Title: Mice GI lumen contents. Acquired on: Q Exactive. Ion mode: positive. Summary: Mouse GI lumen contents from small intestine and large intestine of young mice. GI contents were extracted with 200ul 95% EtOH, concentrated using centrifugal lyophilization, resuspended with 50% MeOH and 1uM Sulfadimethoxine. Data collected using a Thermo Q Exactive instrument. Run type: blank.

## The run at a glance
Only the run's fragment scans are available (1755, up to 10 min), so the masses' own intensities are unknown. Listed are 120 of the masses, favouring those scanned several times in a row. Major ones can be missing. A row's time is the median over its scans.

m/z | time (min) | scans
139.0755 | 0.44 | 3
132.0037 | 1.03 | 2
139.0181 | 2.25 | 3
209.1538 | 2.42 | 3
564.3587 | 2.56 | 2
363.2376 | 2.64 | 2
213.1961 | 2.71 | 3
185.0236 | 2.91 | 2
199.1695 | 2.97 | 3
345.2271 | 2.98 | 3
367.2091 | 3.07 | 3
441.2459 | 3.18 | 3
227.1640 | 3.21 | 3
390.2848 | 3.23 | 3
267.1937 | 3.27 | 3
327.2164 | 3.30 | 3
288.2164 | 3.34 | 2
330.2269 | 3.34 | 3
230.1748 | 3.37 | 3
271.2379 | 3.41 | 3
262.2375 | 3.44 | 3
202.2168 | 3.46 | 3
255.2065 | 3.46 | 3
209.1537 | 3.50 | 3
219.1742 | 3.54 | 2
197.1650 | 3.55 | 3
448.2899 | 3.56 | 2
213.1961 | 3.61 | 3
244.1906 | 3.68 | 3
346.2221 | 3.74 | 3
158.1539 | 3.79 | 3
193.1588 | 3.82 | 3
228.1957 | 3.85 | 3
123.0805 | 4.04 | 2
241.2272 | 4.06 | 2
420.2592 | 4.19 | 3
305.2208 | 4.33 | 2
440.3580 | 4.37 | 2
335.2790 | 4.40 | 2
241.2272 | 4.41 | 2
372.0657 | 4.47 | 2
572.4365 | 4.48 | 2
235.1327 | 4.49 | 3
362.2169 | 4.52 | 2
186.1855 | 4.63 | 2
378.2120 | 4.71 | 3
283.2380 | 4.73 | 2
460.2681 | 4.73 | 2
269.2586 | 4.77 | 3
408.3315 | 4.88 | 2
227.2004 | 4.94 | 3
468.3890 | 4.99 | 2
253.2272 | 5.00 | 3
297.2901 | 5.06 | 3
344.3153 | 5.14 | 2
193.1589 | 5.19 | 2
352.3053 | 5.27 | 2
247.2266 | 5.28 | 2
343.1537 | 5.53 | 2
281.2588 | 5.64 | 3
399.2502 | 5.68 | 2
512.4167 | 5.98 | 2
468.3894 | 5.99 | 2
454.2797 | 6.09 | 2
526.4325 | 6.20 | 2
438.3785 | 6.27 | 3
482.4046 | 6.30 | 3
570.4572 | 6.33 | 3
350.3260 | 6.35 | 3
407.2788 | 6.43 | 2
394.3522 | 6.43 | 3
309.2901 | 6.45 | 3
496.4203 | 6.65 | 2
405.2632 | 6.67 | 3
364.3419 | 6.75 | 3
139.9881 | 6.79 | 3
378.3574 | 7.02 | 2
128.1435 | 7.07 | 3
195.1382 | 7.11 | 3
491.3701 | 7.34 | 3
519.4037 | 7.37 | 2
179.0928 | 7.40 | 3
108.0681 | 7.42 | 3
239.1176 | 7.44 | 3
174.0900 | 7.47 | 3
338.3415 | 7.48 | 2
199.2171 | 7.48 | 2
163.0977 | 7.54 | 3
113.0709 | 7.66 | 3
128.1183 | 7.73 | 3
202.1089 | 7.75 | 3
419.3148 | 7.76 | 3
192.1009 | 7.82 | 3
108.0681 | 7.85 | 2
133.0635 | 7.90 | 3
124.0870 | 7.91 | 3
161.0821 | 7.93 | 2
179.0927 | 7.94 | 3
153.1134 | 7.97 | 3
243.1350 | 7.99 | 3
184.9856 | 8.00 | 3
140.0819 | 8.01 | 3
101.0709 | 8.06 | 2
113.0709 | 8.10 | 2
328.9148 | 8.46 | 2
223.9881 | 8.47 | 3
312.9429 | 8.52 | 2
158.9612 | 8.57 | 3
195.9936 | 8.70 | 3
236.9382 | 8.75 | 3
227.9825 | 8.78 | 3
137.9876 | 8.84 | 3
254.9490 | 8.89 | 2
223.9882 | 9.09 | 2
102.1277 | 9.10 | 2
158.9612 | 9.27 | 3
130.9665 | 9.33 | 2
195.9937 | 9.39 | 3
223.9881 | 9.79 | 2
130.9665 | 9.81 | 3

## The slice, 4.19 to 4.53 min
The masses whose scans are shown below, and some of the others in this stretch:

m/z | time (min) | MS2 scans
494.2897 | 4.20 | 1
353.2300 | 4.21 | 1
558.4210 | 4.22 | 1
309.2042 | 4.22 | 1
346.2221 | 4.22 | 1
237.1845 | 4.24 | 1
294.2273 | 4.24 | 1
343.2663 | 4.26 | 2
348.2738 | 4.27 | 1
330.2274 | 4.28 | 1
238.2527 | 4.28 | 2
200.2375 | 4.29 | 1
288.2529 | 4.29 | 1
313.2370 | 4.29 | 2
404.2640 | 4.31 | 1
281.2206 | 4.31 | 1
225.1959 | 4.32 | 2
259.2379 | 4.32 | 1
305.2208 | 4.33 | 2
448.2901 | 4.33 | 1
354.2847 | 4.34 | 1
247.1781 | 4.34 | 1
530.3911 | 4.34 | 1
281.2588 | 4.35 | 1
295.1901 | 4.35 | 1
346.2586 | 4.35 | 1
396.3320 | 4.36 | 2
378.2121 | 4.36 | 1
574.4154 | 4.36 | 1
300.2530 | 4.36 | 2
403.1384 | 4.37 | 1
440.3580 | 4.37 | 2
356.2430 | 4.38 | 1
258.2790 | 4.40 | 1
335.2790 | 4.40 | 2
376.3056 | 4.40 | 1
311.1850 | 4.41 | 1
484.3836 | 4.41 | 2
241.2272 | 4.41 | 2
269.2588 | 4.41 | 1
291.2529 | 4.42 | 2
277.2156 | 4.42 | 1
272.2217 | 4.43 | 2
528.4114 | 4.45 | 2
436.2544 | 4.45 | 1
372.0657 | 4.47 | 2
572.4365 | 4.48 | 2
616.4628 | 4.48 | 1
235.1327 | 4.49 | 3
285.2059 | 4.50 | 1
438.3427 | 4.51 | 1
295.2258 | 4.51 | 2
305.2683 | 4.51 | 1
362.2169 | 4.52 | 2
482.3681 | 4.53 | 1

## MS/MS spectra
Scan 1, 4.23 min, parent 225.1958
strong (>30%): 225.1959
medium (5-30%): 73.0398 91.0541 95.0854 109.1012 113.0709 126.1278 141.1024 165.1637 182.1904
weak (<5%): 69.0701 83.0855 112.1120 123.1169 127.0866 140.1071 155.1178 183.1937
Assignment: Ion C13H25N2O+, likely [M+H]+ of C13H24N2O; structure open.
Peaks: m/z 225.1959 precursor | m/z 182.1904 C12H24N+ (loss of HNCO) | m/z 165.1637 C12H21+ (loss of CH4N2O) | m/z 155.1178 C8H15N2O+ (loss of C5H10) | m/z 141.1024 C7H13N2O+ (loss of C6H12) | m/z 140.1071 C8H14NO+ (loss of C5H11N) | m/z 127.0866 C6H11N2O+ (loss of C7H14) | m/z 126.1278 C8H16N+ (loss of C5H9NO) | m/z 113.0709 C5H9N2O+ | m/z 112.1120 C7H14N+ | m/z 109.1012 C8H13+ | m/z 95.0854 C7H11+ | m/z 91.0541 C7H7+ | m/z 83.0855 C6H11+ | m/z 73.0398 C2H5N2O+ | m/z 69.0701 C5H9+

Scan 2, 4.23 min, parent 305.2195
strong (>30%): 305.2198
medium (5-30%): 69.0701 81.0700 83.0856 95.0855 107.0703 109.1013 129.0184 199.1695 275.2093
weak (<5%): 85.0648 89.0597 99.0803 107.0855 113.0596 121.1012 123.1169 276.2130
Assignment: Ion C16H30N2NaO2+, likely [M+Na]+ of C16H30N2O2; structure open. Another ion of the same compound would help confirm this.
Peaks: m/z 305.2198 precursor | m/z 275.2093 C15H28N2NaO+ (loss of CH2O) | m/z 199.1695 C12H23O2+ | m/z 113.0596 C6H9O2+ | m/z 109.1013 C8H13+ | m/z 107.0855 C8H11+ | m/z 99.0803 C6H11O+ | m/z 95.0855 C7H11+ | m/z 85.0648 C5H9O+ | m/z 83.0856 C6H11+ | m/z 81.0700 C6H9+ | m/z 69.0701 C5H9+

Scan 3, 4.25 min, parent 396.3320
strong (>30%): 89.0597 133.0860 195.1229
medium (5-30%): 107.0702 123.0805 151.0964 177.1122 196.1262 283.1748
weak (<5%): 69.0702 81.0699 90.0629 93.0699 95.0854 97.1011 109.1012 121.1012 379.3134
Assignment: Ion C20H46NO6+, likely [M+NH4]+ of C20H42O6; structure open.
Candidates for C20H42O6 [M+NH4]+, with the chance of each: OCCCCCCCCCCCCOCCOCCOCCOCCO: 11% | CCCCCCCCCCCC(O)OCCOCCOCCOCCO (in silico): 3% | other: 86%
Peaks: m/z 195.1229 C8H19O5+ | m/z 177.1122 C8H17O4+ | m/z 151.0964 C6H15O4+ | m/z 133.0860 C6H13O3+ | m/z 123.0805 C8H11O+ | m/z 107.0702 C4H11O3+ | m/z 89.0597 C4H9O2+

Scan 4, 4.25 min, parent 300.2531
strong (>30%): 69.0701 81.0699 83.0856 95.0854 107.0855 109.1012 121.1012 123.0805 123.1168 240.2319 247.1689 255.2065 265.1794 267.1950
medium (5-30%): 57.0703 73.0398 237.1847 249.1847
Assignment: Tentative composition C17H34NO3+.
Peaks: m/z 240.2319 C15H30NO+ (loss of C2H4O2) | m/z 237.1847 C15H25O2+ | m/z 123.0805 C8H11O+ | m/z 109.1012 C8H13+ | m/z 107.0855 C8H11+ | m/z 95.0854 C7H11+ | m/z 83.0856 C6H11+ | m/z 81.0699 C6H9+ | m/z 69.0701 C5H9+ | m/z 57.0703 C4H9+

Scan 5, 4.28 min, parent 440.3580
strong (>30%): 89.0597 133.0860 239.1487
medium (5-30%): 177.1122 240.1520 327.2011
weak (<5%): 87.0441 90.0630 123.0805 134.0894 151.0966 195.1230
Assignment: Ion C22H50NO7+, likely [M+NH4]+ of C22H46O7; structure open.
Candidates for C22H46O7 [M+NH4]+, with the chance of each: OCCCCCCCCCCCCOCCOCCOCCOCCOCCO: 21% | CCCCCCCCCCC(O)COCCOCCOCCOCCOCCO: 5% | other: 74%
Peaks: m/z 239.1487 C10H23O6+ | m/z 195.1230 C8H19O5+ | m/z 177.1122 C8H17O4+ | m/z 151.0966 C6H15O4+ | m/z 133.0860 C6H13O3+ | m/z 89.0597 C4H9O2+

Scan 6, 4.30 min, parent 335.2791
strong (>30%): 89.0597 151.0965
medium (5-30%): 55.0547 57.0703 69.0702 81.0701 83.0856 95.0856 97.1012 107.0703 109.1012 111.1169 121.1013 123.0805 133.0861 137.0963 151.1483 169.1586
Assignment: Ion C18H39O5+, likely [M+H]+ of C18H38O5; structure open.
Candidates for C18H38O5 [M+H]+, with the chance of each: 12-[2-[2-(2-hydroxyethoxy)ethoxy]ethoxy]dodecan-1-ol, OCCCCCCCCCCCCOCCOCCOCCO: 8% | 1-[2-[2-(2-hydroxyethoxy)ethoxy]ethoxy]dodecan-2-ol, CCCCCCCCCCC(O)COCCOCCOCCO: 7% | CCCCCCCCCCCC(O)OCCOCCOCCO (in silico): 3% | other: 82%
Peaks: m/z 169.1586 C11H21O+ | m/z 151.1483 C11H19+ | m/z 151.0965 C6H15O4+ | m/z 137.0963 C9H13O+ | m/z 123.0805 C8H11O+ | m/z 111.1169 C8H15+ | m/z 109.1012 C8H13+ | m/z 107.0703 C4H11O3+ | m/z 97.1012 C7H13+ | m/z 95.0856 C7H11+ | m/z 83.0856 C6H11+ | m/z 81.0701 C6H9+ | m/z 69.0702 C5H9+ | m/z 57.0703 C4H9+ | m/z 55.0547 C4H7+

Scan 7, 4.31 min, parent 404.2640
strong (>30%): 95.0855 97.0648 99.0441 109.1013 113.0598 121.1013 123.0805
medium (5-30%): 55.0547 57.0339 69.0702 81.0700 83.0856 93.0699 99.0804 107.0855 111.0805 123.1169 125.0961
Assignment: Ion C20H38NO7+, likely [M+NH4]+ of C20H34O7; structure open.
Peaks: m/z 125.0961 C8H13O+ | m/z 123.0805 C8H11O+ | m/z 113.0598 C6H9O2+ | m/z 111.0805 C7H11O+ | m/z 109.1013 C8H13+ | m/z 107.0855 C8H11+ | m/z 99.0804 C6H11O+ | m/z 99.0441 C5H7O2+ | m/z 97.0648 C6H9O+ | m/z 95.0855 C7H11+ | m/z 93.0699 C7H9+ | m/z 83.0856 C6H11+ | m/z 81.0700 C6H9+ | m/z 69.0702 C5H9+ | m/z 57.0339 C3H5O+ | m/z 55.0547 C4H7+

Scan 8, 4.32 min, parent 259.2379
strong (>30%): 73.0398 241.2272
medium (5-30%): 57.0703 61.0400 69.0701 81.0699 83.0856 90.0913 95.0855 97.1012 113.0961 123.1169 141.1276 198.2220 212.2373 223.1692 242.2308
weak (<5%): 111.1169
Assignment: Ion C14H31N2O2+, likely [M+H]+ of C14H30N2O2; structure open.
Peaks: m/z 241.2272 C14H29N2O+ (loss of H2O) | m/z 198.2220 C13H28N+ (loss of CH3NO2) | m/z 141.1276 C9H17O+ | m/z 113.0961 C7H13O+ | m/z 111.1169 C8H15+ | m/z 97.1012 C7H13+ | m/z 95.0855 C7H11+ | m/z 90.0913 C4H12NO+ | m/z 83.0856 C6H11+ | m/z 81.0699 C6H9+ | m/z 73.0398 C2H5N2O+ | m/z 69.0701 C5H9+ | m/z 57.0703 C4H9+

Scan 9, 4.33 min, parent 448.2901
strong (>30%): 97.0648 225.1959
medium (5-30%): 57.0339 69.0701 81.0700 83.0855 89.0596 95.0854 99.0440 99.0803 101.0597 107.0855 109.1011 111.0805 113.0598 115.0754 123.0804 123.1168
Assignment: Composition C22H42NO8+; not identified further.
Peaks: m/z 123.0804 C8H11O+ | m/z 115.0754 C6H11O2+ | m/z 113.0598 C6H9O2+ | m/z 111.0805 C7H11O+ | m/z 109.1011 C8H13+ | m/z 107.0855 C8H11+ | m/z 101.0597 C5H9O2+ | m/z 99.0803 C6H11O+ | m/z 99.0440 C5H7O2+ | m/z 97.0648 C6H9O+ | m/z 95.0854 C7H11+ | m/z 89.0596 C4H9O2+ | m/z 83.0855 C6H11+ | m/z 81.0700 C6H9+ | m/z 69.0701 C5H9+ | m/z 57.0339 C3H5O+

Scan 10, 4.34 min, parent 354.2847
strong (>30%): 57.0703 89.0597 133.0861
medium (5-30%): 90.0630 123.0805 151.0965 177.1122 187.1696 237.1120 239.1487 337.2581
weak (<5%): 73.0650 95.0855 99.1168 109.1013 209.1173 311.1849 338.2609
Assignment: Ion C17H40NO6+, likely [M+NH4]+ of C17H36O6; structure open. Class: Organooxygen compounds.
Candidates for C17H36O6 [M+NH4]+, with the chance of each: 2-[2-[2-[2-(2-heptoxyethoxy)ethoxy]ethoxy]ethoxy]ethanol, CCCCCCCOCCOCCOCCOCCOCCO: 17% | CCC(C)CCCOCCOCCOCCOCCOCCO: 6% | CC(C)CCCCOCCOCCOCCOCCOCCO: 5% | other: 72%
Peaks: m/z 337.2581 C17H37O6+ (loss of NH3) | m/z 239.1487 C10H23O6+ | m/z 187.1696 C11H23O2+ | m/z 177.1122 C8H17O4+ | m/z 151.0965 C6H15O4+ | m/z 133.0861 C6H13O3+ | m/z 123.0805 C8H11O+ | m/z 99.1168 C7H15+ | m/z 89.0597 C4H9O2+ | m/z 73.0650 C4H9O+ | m/z 57.0703 C4H9+

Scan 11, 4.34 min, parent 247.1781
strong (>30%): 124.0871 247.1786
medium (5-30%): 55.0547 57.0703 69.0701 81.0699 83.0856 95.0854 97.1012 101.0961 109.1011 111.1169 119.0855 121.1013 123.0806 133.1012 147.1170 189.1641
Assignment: Elutes with scan 1, and together they fit one molecule, C13H24N2O, as [M+H]+ there and [M+Na]+ here. Without that clue: By mass alone: 123.0806 C8H11O+, 111.1169 C8H15+, 109.1011 C8H13+, 101.0961 C6H13O+, 97.1012 C7H13+, 95.0854 C7H11+, 83.0856 C6H11+, 81.0699 C6H9+, 69.0701 C5H9+, 57.0703 C4H9+, 55.0547 C4H7+.

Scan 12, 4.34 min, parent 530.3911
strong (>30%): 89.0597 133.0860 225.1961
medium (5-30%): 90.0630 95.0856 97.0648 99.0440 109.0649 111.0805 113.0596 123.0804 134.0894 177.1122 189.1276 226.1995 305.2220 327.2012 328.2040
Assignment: By mass alone: 133.0860 C6H13O3+, 123.0804 C8H11O+, 113.0596 C6H9O2+, 111.0805 C7H11O+, 109.0649 C7H9O+, 99.0440 C5H7O2+, 97.0648 C6H9O+, 95.0856 C7H11+, 89.0597 C4H9O2+. Commonly read as 133.0860 (polyethylene glycol unit), 89.0597 (polyethylene glycol unit), though other structures fit.

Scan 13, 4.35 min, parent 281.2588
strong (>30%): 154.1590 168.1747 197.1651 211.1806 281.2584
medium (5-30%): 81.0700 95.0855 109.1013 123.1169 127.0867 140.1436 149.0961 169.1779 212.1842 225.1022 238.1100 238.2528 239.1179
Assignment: Mass differences fit HNCO to 238.2528. By mass alone: 168.1747 C11H22N+, 154.1590 C10H20N+, 140.1436 C9H18N+, 127.0867 C6H11N2O+, 109.1013 C8H13+, 95.0855 C7H11+, 81.0700 C6H9+. Ranked ion formulas (unconfirmed): C17H33N2O+ 0.19.

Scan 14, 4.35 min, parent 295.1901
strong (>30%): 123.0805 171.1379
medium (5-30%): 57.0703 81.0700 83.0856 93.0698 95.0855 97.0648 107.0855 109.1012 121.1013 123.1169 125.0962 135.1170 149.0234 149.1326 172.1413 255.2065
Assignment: Tentative composition C17H27O4+.
Peaks: m/z 171.1379 C10H19O2+ | m/z 149.1326 C11H17+ | m/z 149.0234 C8H5O3+ | m/z 135.1170 C10H15+ | m/z 125.0962 C8H13O+ | m/z 123.0805 C8H11O+ | m/z 109.1012 C8H13+ | m/z 107.0855 C8H11+ | m/z 97.0648 C6H9O+ | m/z 95.0855 C7H11+ | m/z 93.0698 C7H9+ | m/z 83.0856 C6H11+ | m/z 81.0700 C6H9+ | m/z 57.0703 C4H9+

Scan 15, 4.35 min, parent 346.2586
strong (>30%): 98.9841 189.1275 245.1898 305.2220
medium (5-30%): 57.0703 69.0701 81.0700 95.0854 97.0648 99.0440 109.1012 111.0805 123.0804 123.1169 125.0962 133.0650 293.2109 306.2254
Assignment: By mass alone: 125.0962 C8H13O+, 123.0804 C8H11O+, 111.0805 C7H11O+, 109.1012 C8H13+, 99.0440 C5H7O2+, 97.0648 C6H9O+, 95.0854 C7H11+, 81.0700 C6H9+, 69.0701 C5H9+, 57.0703 C4H9+.

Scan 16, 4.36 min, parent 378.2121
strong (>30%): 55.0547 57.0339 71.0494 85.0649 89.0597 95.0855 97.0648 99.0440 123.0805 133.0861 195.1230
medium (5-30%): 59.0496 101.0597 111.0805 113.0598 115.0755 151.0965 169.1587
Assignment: Tentative composition C17H32NO8+.
Peaks: m/z 195.1230 C8H19O5+ | m/z 169.1587 C11H21O+ | m/z 151.0965 C6H15O4+ | m/z 133.0861 C6H13O3+ | m/z 123.0805 C8H11O+ | m/z 115.0755 C6H11O2+ | m/z 113.0598 C6H9O2+ | m/z 111.0805 C7H11O+ | m/z 101.0597 C5H9O2+ | m/z 99.0440 C5H7O2+ | m/z 97.0648 C6H9O+ | m/z 95.0855 C7H11+ | m/z 89.0597 C4H9O2+ | m/z 85.0649 C5H9O+ | m/z 71.0494 C4H7O+ | m/z 59.0496 C3H7O+ | m/z 57.0339 C3H5O+ | m/z 55.0547 C4H7+

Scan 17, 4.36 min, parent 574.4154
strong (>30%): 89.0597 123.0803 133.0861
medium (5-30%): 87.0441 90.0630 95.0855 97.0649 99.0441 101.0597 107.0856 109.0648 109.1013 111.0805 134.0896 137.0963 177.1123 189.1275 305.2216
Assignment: Tentative composition C27H60NO11+. This spectrum alone may not be enough to confirm it.
Peaks: m/z 189.1275 C13H17O+ | m/z 177.1123 C8H17O4+ | m/z 137.0963 C9H13O+ | m/z 133.0861 C6H13O3+ | m/z 123.0803 C8H11O+ | m/z 111.0805 C7H11O+ | m/z 109.1013 C8H13+ | m/z 109.0648 C7H9O+ | m/z 107.0856 C8H11+ | m/z 101.0597 C5H9O2+ | m/z 99.0441 C5H7O2+ | m/z 97.0649 C6H9O+ | m/z 95.0855 C7H11+ | m/z 89.0597 C4H9O2+ | m/z 87.0441 C4H7O2+

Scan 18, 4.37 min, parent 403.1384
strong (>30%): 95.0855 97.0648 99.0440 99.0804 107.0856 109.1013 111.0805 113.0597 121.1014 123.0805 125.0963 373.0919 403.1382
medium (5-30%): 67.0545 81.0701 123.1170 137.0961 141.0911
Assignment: The ion is best explained as C21H23O8+.
Peaks: m/z 403.1382 precursor | m/z 373.0919 C19H17O8+ (loss of C2H6) | m/z 141.0911 C8H13O2+ | m/z 137.0961 C9H13O+ | m/z 125.0963 C8H13O+ | m/z 123.0805 C8H11O+ | m/z 113.0597 C6H9O2+ | m/z 111.0805 C7H11O+ | m/z 109.1013 C8H13+ | m/z 107.0856 C8H11+ | m/z 99.0804 C6H11O+ | m/z 99.0440 C5H7O2+ | m/z 97.0648 C6H9O+ | m/z 95.0855 C7H11+ | m/z 81.0701 C6H9+ | m/z 67.0545 C5H7+

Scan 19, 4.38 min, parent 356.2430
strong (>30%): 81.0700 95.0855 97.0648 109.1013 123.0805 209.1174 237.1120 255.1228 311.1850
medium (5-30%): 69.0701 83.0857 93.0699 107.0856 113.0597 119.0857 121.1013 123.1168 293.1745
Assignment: Tentative composition C19H34NO5+.
Peaks: m/z 311.1850 C17H27O5+ (loss of C2H7N) | m/z 293.1745 C17H25O4+ | m/z 255.1228 C13H19O5+ | m/z 209.1174 C12H17O3+ | m/z 123.0805 C8H11O+ | m/z 119.0857 C9H11+ | m/z 113.0597 C6H9O2+ | m/z 109.1013 C8H13+ | m/z 107.0856 C8H11+ | m/z 97.0648 C6H9O+ | m/z 95.0855 C7H11+ | m/z 93.0699 C7H9+ | m/z 83.0857 C6H11+ | m/z 81.0700 C6H9+ | m/z 69.0701 C5H9+

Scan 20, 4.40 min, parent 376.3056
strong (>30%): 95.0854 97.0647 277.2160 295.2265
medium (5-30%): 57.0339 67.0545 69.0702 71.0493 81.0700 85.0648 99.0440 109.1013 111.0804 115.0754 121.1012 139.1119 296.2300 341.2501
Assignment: Ion C20H42NO5+, likely [M+NH4]+ of C20H38O5; structure open.
Peaks: m/z 295.2265 C18H31O3+ | m/z 277.2160 C18H29O2+ | m/z 139.1119 C9H15O+ | m/z 115.0754 C6H11O2+ | m/z 111.0804 C7H11O+ | m/z 109.1013 C8H13+ | m/z 99.0440 C5H7O2+ | m/z 97.0647 C6H9O+ | m/z 95.0854 C7H11+ | m/z 85.0648 C5H9O+ | m/z 81.0700 C6H9+ | m/z 71.0493 C4H7O+ | m/z 69.0702 C5H9+ | m/z 67.0545 C5H7+ | m/z 57.0339 C3H5O+

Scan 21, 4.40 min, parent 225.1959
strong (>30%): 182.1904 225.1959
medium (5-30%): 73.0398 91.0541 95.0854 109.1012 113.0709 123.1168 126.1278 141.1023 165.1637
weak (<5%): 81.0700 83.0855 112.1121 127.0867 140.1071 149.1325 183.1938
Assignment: Ion C13H25N2O+, likely [M+H]+ of C13H24N2O; structure open. A better scan would help confirm this.
Peaks: m/z 225.1959 precursor | m/z 182.1904 C12H24N+ (loss of HNCO) | m/z 165.1637 C12H21+ (loss of CH4N2O) | m/z 149.1325 C11H17+ (loss of C2H8N2O) | m/z 141.1023 C7H13N2O+ (loss of C6H12) | m/z 140.1071 C8H14NO+ (loss of C5H11N) | m/z 127.0867 C6H11N2O+ (loss of C7H14) | m/z 126.1278 C8H16N+ (loss of C5H9NO) | m/z 113.0709 C5H9N2O+ | m/z 112.1121 C7H14N+ | m/z 109.1012 C8H13+ | m/z 95.0854 C7H11+ | m/z 91.0541 C7H7+ | m/z 83.0855 C6H11+ | m/z 81.0700 C6H9+ | m/z 73.0398 C2H5N2O+

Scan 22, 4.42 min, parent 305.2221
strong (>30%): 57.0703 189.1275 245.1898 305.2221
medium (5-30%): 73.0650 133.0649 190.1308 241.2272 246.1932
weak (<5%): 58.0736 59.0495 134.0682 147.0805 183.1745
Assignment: Ion C18H29N2O2+, likely [M+H]+ of C18H28N2O2; structure open.
Peaks: m/z 305.2221 precursor | m/z 245.1898 C17H25O+ (loss of CH4N2O) | m/z 189.1275 C13H17O+ | m/z 133.0649 C9H9O+ | m/z 73.0650 C4H9O+ | m/z 57.0703 C4H9+

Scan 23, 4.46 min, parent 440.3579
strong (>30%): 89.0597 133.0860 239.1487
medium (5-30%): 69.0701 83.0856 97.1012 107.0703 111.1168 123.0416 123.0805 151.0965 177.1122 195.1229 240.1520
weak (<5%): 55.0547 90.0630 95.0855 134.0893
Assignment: Ion C22H50NO7+, likely [M+NH4]+ of C22H46O7; structure open.
Candidates for C22H46O7 [M+NH4]+, with the chance of each: OCCCCCCCCCCCCOCCOCCOCCOCCOCCO: 21% | CCCCCCCCCCC(O)COCCOCCOCCOCCOCCO: 5% | other: 74%
Peaks: m/z 239.1487 C10H23O6+ | m/z 195.1229 C8H19O5+ | m/z 177.1122 C8H17O4+ | m/z 151.0965 C6H15O4+ | m/z 133.0860 C6H13O3+ | m/z 123.0805 C8H11O+ | m/z 111.1168 C8H15+ | m/z 107.0703 C4H11O3+ | m/z 97.1012 C7H13+ | m/z 89.0597 C4H9O2+ | m/z 83.0856 C6H11+ | m/z 69.0701 C5H9+

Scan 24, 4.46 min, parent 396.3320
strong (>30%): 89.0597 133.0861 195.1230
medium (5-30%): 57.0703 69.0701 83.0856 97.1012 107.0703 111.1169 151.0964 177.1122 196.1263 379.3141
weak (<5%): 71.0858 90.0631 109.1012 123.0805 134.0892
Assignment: Ion C20H46NO6+, likely [M+NH4]+ of C20H42O6; structure open.
Candidates for C20H42O6 [M+NH4]+, with the chance of each: OCCCCCCCCCCCCOCCOCCOCCOCCO: 11% | CCCCCCCCCCCC(O)OCCOCCOCCOCCO (in silico): 3% | other: 86%
Peaks: m/z 195.1230 C8H19O5+ | m/z 177.1122 C8H17O4+ | m/z 151.0964 C6H15O4+ | m/z 133.0861 C6H13O3+ | m/z 123.0805 C8H11O+ | m/z 111.1169 C8H15+ | m/z 109.1012 C8H13+ | m/z 107.0703 C4H11O3+ | m/z 97.1012 C7H13+ | m/z 89.0597 C4H9O2+ | m/z 83.0856 C6H11+ | m/z 69.0701 C5H9+ | m/z 57.0703 C4H9+

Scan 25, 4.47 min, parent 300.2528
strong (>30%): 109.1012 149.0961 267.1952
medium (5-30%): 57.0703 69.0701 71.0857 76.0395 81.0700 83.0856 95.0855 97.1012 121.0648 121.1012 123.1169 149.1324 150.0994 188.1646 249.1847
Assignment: Ion C17H34NO3+, likely [M+NH4]+ of C17H30O3; structure open.
Peaks: m/z 188.1646 C10H22NO2+ | m/z 149.1324 C11H17+ | m/z 149.0961 C10H13O+ | m/z 121.0648 C8H9O+ | m/z 109.1012 C8H13+ | m/z 97.1012 C7H13+ | m/z 95.0855 C7H11+ | m/z 83.0856 C6H11+ | m/z 81.0700 C6H9+ | m/z 71.0857 C5H11+ | m/z 69.0701 C5H9+ | m/z 57.0703 C4H9+

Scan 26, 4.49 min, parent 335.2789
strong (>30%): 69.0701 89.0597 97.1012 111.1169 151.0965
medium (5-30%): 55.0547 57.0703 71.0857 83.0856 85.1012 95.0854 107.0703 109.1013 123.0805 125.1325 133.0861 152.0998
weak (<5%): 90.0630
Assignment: Ion C18H39O5+, likely [M+H]+ of C18H38O5; structure open.
Candidates for C18H38O5 [M+H]+, with the chance of each: 12-[2-[2-(2-hydroxyethoxy)ethoxy]ethoxy]dodecan-1-ol, OCCCCCCCCCCCCOCCOCCOCCO: 8% | 1-[2-[2-(2-hydroxyethoxy)ethoxy]ethoxy]dodecan-2-ol, CCCCCCCCCCC(O)COCCOCCOCCO: 7% | CCCCCCCCCCCC(O)OCCOCCOCCO (in silico): 3% | other: 82%
Peaks: m/z 151.0965 C6H15O4+ | m/z 125.1325 C9H17+ | m/z 123.0805 C8H11O+ | m/z 111.1169 C8H15+ | m/z 109.1013 C8H13+ | m/z 107.0703 C4H11O3+ | m/z 97.1012 C7H13+ | m/z 95.0854 C7H11+ | m/z 85.1012 C6H13+ | m/z 83.0856 C6H11+ | m/z 71.0857 C5H11+ | m/z 69.0701 C5H9+ | m/z 57.0703 C4H9+ | m/z 55.0547 C4H7+

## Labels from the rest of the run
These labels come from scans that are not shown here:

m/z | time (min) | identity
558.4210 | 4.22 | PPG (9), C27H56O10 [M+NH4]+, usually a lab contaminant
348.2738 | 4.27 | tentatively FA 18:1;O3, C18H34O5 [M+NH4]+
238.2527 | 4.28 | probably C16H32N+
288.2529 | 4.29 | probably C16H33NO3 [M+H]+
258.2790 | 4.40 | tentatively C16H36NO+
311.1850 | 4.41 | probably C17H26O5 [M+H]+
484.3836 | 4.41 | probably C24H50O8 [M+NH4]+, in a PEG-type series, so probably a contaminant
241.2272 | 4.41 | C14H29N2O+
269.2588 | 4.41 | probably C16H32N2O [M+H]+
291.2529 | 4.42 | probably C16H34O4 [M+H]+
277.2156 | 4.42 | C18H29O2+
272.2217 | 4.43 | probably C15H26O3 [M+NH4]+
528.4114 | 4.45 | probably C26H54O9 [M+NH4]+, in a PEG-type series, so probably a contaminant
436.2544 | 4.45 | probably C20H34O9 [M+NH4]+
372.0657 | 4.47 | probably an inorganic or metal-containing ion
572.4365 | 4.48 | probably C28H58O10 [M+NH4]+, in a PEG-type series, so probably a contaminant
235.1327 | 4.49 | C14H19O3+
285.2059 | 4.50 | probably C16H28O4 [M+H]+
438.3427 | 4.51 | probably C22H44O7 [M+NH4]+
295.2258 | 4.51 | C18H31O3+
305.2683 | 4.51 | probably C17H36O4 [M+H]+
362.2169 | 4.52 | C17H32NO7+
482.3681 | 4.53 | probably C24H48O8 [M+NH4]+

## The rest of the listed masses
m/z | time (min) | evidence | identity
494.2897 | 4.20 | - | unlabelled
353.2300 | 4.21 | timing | probably [M+Na]+ of the molecule that gives 348.2738 (tentatively FA 18:1;O3)
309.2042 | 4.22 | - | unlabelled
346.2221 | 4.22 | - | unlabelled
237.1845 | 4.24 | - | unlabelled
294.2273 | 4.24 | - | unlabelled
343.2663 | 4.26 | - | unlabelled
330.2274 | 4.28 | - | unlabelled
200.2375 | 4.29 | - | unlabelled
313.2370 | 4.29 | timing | probably [M+H-H2O]+ of the molecule that gives 348.2738 (tentatively FA 18:1;O3)
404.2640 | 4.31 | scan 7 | probably C20H34O7 [M+NH4]+
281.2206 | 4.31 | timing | probably [M+Na]+ of the molecule that gives 259.2379 (C14H30N2O2)
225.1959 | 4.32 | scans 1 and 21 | probably C13H24N2O [M+H]+
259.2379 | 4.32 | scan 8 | probably C14H30N2O2 [M+H]+
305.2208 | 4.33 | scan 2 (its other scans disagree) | probably C16H30N2O2 [M+Na]+
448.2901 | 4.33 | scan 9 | C22H42NO8+
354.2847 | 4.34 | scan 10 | probably C17H36O6 [M+NH4]+
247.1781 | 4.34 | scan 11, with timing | probably [M+Na]+ of the molecule that gives 225.1959 (C13H24N2O)
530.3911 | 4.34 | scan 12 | unlabelled
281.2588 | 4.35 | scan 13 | unlabelled
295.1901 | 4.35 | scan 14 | tentatively C17H27O4+
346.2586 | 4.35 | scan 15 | unlabelled
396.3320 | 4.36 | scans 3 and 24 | probably C20H42O6 [M+NH4]+, in a PEG-type series, so probably a contaminant
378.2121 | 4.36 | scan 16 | tentatively C17H32NO8+
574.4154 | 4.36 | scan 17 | tentatively C27H60NO11+
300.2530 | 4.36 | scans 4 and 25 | probably C17H30O3 [M+NH4]+
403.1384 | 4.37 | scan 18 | C21H23O8+
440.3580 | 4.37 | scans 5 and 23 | probably C22H46O7 [M+NH4]+, in a PEG-type series, so probably a contaminant
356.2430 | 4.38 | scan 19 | tentatively C19H34NO5+
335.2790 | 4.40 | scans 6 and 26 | probably C18H38O5 [M+H]+
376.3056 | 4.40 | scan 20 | probably C20H38O5 [M+NH4]+
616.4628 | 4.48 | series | likely a PEG-type polymer or detergent, in a series with steps of C2H4O

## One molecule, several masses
- At 4.27 min, 3 masses probably come from one molecule, tentatively FA 18:1;O3 (C18H34O5): 348.2738 [M+NH4]+, 353.2300 [M+Na]+ and 313.2370 [M+H-H2O]+.
- At 4.32 min, 2 masses probably come from one molecule, C13H24N2O: 225.1959 [M+H]+ and 247.1781 [M+Na]+.
- At 4.32 min, 2 masses probably come from one molecule, C14H30N2O2: 259.2379 [M+H]+ and 281.2206 [M+Na]+.